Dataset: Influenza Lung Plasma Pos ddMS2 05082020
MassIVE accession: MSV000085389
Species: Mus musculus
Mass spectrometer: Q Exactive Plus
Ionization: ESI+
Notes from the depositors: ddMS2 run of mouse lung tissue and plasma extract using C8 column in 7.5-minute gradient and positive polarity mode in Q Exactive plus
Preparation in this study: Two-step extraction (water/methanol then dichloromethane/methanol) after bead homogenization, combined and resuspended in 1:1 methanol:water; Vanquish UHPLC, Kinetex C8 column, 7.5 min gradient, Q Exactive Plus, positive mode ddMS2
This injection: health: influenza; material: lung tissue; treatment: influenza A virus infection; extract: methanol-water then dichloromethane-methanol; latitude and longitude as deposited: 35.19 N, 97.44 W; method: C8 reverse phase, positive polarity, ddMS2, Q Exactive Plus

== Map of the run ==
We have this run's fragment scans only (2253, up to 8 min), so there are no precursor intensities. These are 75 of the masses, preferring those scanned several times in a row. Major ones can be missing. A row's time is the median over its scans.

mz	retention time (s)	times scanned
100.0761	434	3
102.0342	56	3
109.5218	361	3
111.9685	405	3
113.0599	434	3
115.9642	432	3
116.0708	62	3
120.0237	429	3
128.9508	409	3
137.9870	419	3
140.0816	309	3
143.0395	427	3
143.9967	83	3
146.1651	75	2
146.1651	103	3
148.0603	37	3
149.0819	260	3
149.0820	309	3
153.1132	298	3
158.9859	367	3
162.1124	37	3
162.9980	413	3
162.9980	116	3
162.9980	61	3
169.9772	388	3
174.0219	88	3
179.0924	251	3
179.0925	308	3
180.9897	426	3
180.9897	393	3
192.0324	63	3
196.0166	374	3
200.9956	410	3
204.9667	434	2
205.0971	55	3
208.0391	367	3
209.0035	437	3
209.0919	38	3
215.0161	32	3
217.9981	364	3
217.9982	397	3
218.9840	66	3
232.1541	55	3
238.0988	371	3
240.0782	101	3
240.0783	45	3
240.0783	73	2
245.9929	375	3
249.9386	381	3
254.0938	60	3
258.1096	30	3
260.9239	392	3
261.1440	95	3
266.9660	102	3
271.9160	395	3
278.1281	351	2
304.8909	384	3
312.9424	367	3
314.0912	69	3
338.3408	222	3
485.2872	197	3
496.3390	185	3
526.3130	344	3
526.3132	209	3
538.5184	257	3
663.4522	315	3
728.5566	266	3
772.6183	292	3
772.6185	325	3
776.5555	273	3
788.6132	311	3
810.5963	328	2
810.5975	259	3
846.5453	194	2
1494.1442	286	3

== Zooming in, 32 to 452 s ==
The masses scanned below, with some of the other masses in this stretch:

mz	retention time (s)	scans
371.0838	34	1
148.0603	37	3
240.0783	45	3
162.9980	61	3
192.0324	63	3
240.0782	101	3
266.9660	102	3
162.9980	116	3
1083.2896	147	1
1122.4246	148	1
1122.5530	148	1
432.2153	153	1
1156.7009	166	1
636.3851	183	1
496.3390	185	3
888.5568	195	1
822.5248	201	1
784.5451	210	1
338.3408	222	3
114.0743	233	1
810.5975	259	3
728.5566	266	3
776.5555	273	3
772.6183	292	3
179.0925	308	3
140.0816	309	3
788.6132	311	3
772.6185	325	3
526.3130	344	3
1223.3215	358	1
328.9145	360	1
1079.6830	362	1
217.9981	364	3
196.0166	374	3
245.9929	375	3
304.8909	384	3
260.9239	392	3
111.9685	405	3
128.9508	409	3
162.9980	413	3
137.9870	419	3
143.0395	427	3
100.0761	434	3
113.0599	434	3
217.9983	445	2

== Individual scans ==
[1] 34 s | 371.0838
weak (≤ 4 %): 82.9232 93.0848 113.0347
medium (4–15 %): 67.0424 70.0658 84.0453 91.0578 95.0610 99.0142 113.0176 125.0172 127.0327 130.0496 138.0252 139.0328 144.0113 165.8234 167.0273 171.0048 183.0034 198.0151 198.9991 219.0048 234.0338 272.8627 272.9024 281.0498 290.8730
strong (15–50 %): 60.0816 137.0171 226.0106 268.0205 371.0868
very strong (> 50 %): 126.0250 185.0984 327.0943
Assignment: Low-mass fragments fit 95.0610 C5H7N2+, 84.0453 C4H6NO+, 70.0658 C4H8N+, 60.0816 C3H10N+. No confident formula. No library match.

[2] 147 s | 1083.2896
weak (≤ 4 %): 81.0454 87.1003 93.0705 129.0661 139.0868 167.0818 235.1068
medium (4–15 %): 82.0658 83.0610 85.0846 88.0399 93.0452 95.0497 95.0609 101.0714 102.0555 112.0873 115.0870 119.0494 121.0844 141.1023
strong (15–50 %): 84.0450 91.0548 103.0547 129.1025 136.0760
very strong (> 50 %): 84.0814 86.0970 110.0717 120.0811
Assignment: Low-mass fragments fit 120.0811 C8H10N+, 115.0870 C5H11N2O+, 110.0717 C5H8N3+, 103.0547 C8H7+, 102.0555 C4H8NO2+, 101.0714 C4H9N2O+, 93.0452 C5H5N2+, 91.0548 C7H7+, 88.0399 C3H6NO2+, 86.0970 C5H12N+, 84.0814 C5H10N+, 84.0450 C4H6NO+, 83.0610 C4H7N2+. No confident formula. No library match.

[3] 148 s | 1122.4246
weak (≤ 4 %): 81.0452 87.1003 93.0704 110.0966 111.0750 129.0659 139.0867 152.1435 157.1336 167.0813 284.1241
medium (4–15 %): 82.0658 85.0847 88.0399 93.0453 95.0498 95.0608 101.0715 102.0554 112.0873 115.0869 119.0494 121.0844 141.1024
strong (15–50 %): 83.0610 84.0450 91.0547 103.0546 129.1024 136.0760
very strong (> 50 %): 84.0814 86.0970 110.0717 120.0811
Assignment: Low-mass fragments fit 120.0811 C8H10N+, 115.0869 C5H11N2O+, 110.0717 C5H8N3+, 103.0546 C8H7+, 102.0554 C4H8NO2+, 101.0715 C4H9N2O+, 93.0453 C5H5N2+, 91.0547 C7H7+, 88.0399 C3H6NO2+, 86.0970 C5H12N+, 84.0814 C5H10N+, 84.0450 C4H6NO+, 83.0610 C4H7N2+. No confident formula. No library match.

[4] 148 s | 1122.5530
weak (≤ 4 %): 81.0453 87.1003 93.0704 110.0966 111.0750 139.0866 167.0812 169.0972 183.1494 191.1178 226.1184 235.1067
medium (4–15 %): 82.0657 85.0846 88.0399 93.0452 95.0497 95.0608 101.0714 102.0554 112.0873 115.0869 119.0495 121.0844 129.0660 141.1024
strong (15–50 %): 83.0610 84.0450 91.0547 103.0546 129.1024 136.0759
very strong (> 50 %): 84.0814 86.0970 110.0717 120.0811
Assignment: Low-mass fragments fit 120.0811 C8H10N+, 115.0869 C5H11N2O+, 112.0873 C5H10N3+, 110.0717 C5H8N3+, 103.0546 C8H7+, 102.0554 C4H8NO2+, 101.0714 C4H9N2O+, 93.0452 C5H5N2+, 91.0547 C7H7+, 88.0399 C3H6NO2+, 86.0970 C5H12N+, 84.0814 C5H10N+, 84.0450 C4H6NO+, 83.0610 C4H7N2+. No confident formula. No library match.

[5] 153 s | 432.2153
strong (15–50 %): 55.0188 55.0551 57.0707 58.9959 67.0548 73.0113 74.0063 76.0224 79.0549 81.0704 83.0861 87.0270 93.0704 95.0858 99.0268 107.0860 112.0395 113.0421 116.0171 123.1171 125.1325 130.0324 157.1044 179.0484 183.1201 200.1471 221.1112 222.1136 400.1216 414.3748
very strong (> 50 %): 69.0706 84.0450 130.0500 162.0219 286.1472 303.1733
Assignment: Tentatively C=C(CCCCCC)CSCC(NC(=O)CCC(N)C(=O)O)C(=O)NCC(=O)O or a related isomer (C19H33N3O6S, [M+H]+). Estimated probability 0.51.
Fragment ions: 55.0188 C3H3O+ | 55.0551 C4H7+ | 57.0707 C4H9+ | 58.9959 C2H3S+ | 67.0548 C5H7+ | 69.0706 C5H9+ | 73.0113 C3H5S+ | 74.0063 C2H4NS+ | 76.0224 C2H6NS+ | 79.0549 C6H7+ | 81.0704 C6H9+ | 83.0861 C6H11+ | 84.0450 C4H6NO+ | 87.0270 C4H7S+ | 93.0704 C7H9+ | 95.0858 C7H11+ | 99.0268 C5H7S+ | 107.0860 C8H11+ | 112.0395 C5H6NO2+ | 113.0421 C6H9S+ | 116.0171 C4H6NOS+ | 123.1171 C9H15+ | 125.1325 C9H17+ | 130.0324 C5H8NOS+ | 130.0500 C5H8NO3+ | 157.1044 C9H17S+ | 183.1201 C11H19S+ | 200.1471 C11H22NS+ | 221.1112 C12H17N2S+ | 222.1136 C12H16NO3+ | 286.1472 C14H24NO3S+
Ranked candidates for C19H33N3O6S [M+H]+: C=C(CCCCCC)CSCC(NC(=O)CCC(N)C(=O)O)C(=O)NCC(=O)O: 0.24 | CCCCCCC=CCSCC(NC(=O)CCC(N)C(=O)O)C(=O)NCC(=O)O (in silico): 0.11 | none of these: 0.65

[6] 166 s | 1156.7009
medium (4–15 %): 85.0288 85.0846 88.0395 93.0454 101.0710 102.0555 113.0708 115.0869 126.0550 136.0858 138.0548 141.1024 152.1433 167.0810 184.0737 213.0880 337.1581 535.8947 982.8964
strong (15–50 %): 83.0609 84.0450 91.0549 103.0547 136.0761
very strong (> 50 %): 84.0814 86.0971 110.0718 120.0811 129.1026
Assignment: Tentatively the lipid LPC 18:1;O3 (C26H52NO10P, [2M+NH4]+). Another ion of the same compound would help confirm this. Estimated probability 0.80.
Fragment ions: 83.0609 C4H7N2+ | 84.0450 C4H6NO+ | 84.0814 C5H10N+ | 85.0288 C4H5O2+ | 86.0971 C5H12N+ | 88.0395 C3H6NO2+ | 91.0549 C7H7+ | 93.0454 C5H5N2+ | 101.0710 C4H9N2O+ | 102.0555 C4H8NO2+ | 103.0547 C8H7+ | 110.0718 C5H8N3+ | 113.0708 C5H9N2O+ | 115.0869 C5H11N2O+ | 120.0811 C8H10N+ | 126.0550 C6H8NO2+ | 129.1026 C6H13N2O+ | 136.0761 C8H10NO+ | 138.0548 C7H8NO2+ | 141.1024 C7H13N2O+ | 152.1433 C10H18N+ | 184.0737 C5H15NO4P+ | 213.0880 C9H13N2O4+ | 337.1581 C18H26O4P+

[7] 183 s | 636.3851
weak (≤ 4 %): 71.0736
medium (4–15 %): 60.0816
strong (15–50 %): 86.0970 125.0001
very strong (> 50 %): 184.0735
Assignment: Ion formula probably C31H59NO10P+.
Fragment ions: 60.0816 C3H10N+ | 86.0970 C5H12N+ | 125.0001 C2H6O4P+ | 184.0735 C5H15NO4P+

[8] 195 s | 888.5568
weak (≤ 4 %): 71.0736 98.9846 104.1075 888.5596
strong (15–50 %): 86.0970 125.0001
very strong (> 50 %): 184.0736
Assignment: Ion formula probably C46H83NO13P+. Another ion of the same compound would help confirm this. Estimated probability 0.51.
Fragment ions: 86.0970 C5H12N+ | 125.0001 C2H6O4P+ | 184.0736 C5H15NO4P+ | 888.5596 precursor

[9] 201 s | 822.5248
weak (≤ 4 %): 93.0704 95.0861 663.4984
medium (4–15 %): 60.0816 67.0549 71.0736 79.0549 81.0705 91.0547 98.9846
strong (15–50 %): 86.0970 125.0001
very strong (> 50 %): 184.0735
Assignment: Ion formula probably C43H78NNaO10P+. Another ion of the same compound would help confirm this. Estimated probability 0.73.
Fragment ions: 60.0816 C3H10N+ | 67.0549 C5H7+ | 79.0549 C6H7+ | 81.0705 C6H9+ | 86.0970 C5H12N+ | 91.0547 C7H7+

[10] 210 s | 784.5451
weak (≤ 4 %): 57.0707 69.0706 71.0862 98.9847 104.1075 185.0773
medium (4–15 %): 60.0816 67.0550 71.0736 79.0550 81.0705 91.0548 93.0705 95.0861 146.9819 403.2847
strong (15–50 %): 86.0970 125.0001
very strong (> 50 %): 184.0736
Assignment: Ion formula probably C43H79NO9P+.
Fragment ions: 60.0816 C3H10N+ | 67.0550 C5H7+ | 79.0550 C6H7+ | 81.0705 C6H9+ | 86.0970 C5H12N+ | 91.0548 C7H7+ | 93.0705 C7H9+ | 95.0861 C7H11+ | 125.0001 C2H6O4P+ | 184.0736 C5H15NO4P+ | 403.2847 C25H39O4+

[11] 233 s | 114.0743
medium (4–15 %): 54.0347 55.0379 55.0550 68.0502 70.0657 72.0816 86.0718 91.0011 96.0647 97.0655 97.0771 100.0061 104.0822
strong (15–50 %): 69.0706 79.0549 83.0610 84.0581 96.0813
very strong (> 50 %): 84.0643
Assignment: Ion formula probably C5H9N2O+. What was isolated is the M+1 isotope of that ion.

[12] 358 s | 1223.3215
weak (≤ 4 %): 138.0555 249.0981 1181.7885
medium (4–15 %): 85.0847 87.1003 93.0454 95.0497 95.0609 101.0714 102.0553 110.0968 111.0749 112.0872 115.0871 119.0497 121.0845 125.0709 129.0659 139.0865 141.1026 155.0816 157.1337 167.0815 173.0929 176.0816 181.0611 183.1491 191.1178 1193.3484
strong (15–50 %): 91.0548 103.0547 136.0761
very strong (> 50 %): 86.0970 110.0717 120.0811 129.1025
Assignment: Low-mass fragments fit 120.0811 C8H10N+, 115.0871 C5H11N2O+, 112.0872 C5H10N3+, 110.0968 C7H12N+, 110.0717 C5H8N3+, 103.0547 C8H7+, 102.0553 C4H8NO2+, 101.0714 C4H9N2O+, 95.0609 C5H7N2+, 93.0454 C5H5N2+, 91.0548 C7H7+, 86.0970 C5H12N+. No confident formula. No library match.

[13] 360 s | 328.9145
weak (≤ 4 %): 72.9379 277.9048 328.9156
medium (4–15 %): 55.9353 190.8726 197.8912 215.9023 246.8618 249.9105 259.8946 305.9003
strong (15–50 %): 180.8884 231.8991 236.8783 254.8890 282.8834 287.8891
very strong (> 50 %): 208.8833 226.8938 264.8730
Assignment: Likely inorganic or metal-containing ion. Estimated probability 0.80.

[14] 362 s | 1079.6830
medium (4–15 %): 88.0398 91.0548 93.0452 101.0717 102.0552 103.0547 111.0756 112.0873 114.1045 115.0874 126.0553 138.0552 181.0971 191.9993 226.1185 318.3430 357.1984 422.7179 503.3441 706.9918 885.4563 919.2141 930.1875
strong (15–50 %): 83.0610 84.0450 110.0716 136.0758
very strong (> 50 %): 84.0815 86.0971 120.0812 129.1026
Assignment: Low-mass fragments fit 120.0812 C8H10N+, 115.0874 C5H11N2O+, 112.0873 C5H10N3+, 110.0716 C5H8N3+, 103.0547 C8H7+, 102.0552 C4H8NO2+, 101.0717 C4H9N2O+, 93.0452 C5H5N2+, 91.0548 C7H7+, 88.0398 C3H6NO2+, 86.0971 C5H12N+, 84.0815 C5H10N+, 84.0450 C4H6NO+, 83.0610 C4H7N2+. No confident formula. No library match.

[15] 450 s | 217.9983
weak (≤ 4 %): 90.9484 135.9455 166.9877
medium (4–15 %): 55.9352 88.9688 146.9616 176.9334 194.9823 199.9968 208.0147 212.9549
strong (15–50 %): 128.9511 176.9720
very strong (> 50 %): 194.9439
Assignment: Likely inorganic or metal-containing ion. Estimated probability 0.80.

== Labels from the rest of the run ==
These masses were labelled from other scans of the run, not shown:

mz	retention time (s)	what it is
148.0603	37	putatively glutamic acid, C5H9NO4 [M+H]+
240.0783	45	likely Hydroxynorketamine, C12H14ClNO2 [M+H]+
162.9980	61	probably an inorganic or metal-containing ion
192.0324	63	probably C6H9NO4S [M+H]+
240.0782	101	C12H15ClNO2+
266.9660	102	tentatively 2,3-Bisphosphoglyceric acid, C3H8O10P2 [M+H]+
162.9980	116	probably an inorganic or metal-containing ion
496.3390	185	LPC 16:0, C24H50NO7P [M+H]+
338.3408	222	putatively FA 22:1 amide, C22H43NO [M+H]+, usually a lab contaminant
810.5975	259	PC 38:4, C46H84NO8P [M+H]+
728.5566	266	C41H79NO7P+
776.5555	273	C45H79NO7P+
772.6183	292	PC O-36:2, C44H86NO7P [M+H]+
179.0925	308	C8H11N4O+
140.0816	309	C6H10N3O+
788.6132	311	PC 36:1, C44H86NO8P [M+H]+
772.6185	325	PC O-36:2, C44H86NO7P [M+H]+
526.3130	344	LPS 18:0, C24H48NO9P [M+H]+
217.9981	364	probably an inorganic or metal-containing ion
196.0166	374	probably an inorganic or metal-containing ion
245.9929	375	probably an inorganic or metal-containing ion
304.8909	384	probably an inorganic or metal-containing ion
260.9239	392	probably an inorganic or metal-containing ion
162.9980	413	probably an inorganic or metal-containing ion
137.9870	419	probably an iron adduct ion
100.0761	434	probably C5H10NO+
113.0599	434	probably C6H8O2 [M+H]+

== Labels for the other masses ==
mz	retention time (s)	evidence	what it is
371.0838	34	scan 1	unknown
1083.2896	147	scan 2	unknown
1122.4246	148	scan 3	unknown
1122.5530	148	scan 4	unknown
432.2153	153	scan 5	tentatively C=C(CCCCCC)CSCC(NC(=O)CCC(N)C(=O)O)C(=O)NCC(=O)O or an isomer, C19H33N3O6S [M+H]+
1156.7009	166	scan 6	tentatively LPC 18:1;O3, C26H52NO10P [2M+NH4]+
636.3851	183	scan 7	tentatively C31H59NO10P+
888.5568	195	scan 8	tentatively C46H83NO13P+
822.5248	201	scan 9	tentatively C43H78NNaO10P+
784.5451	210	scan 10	tentatively C43H79NO9P+
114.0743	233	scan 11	perhaps an isotope peak of C5H9N2O+
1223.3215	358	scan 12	unknown
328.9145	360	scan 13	probably an inorganic or metal-containing ion
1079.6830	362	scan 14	unknown
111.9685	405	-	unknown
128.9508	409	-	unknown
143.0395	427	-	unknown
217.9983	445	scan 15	probably an inorganic or metal-containing ion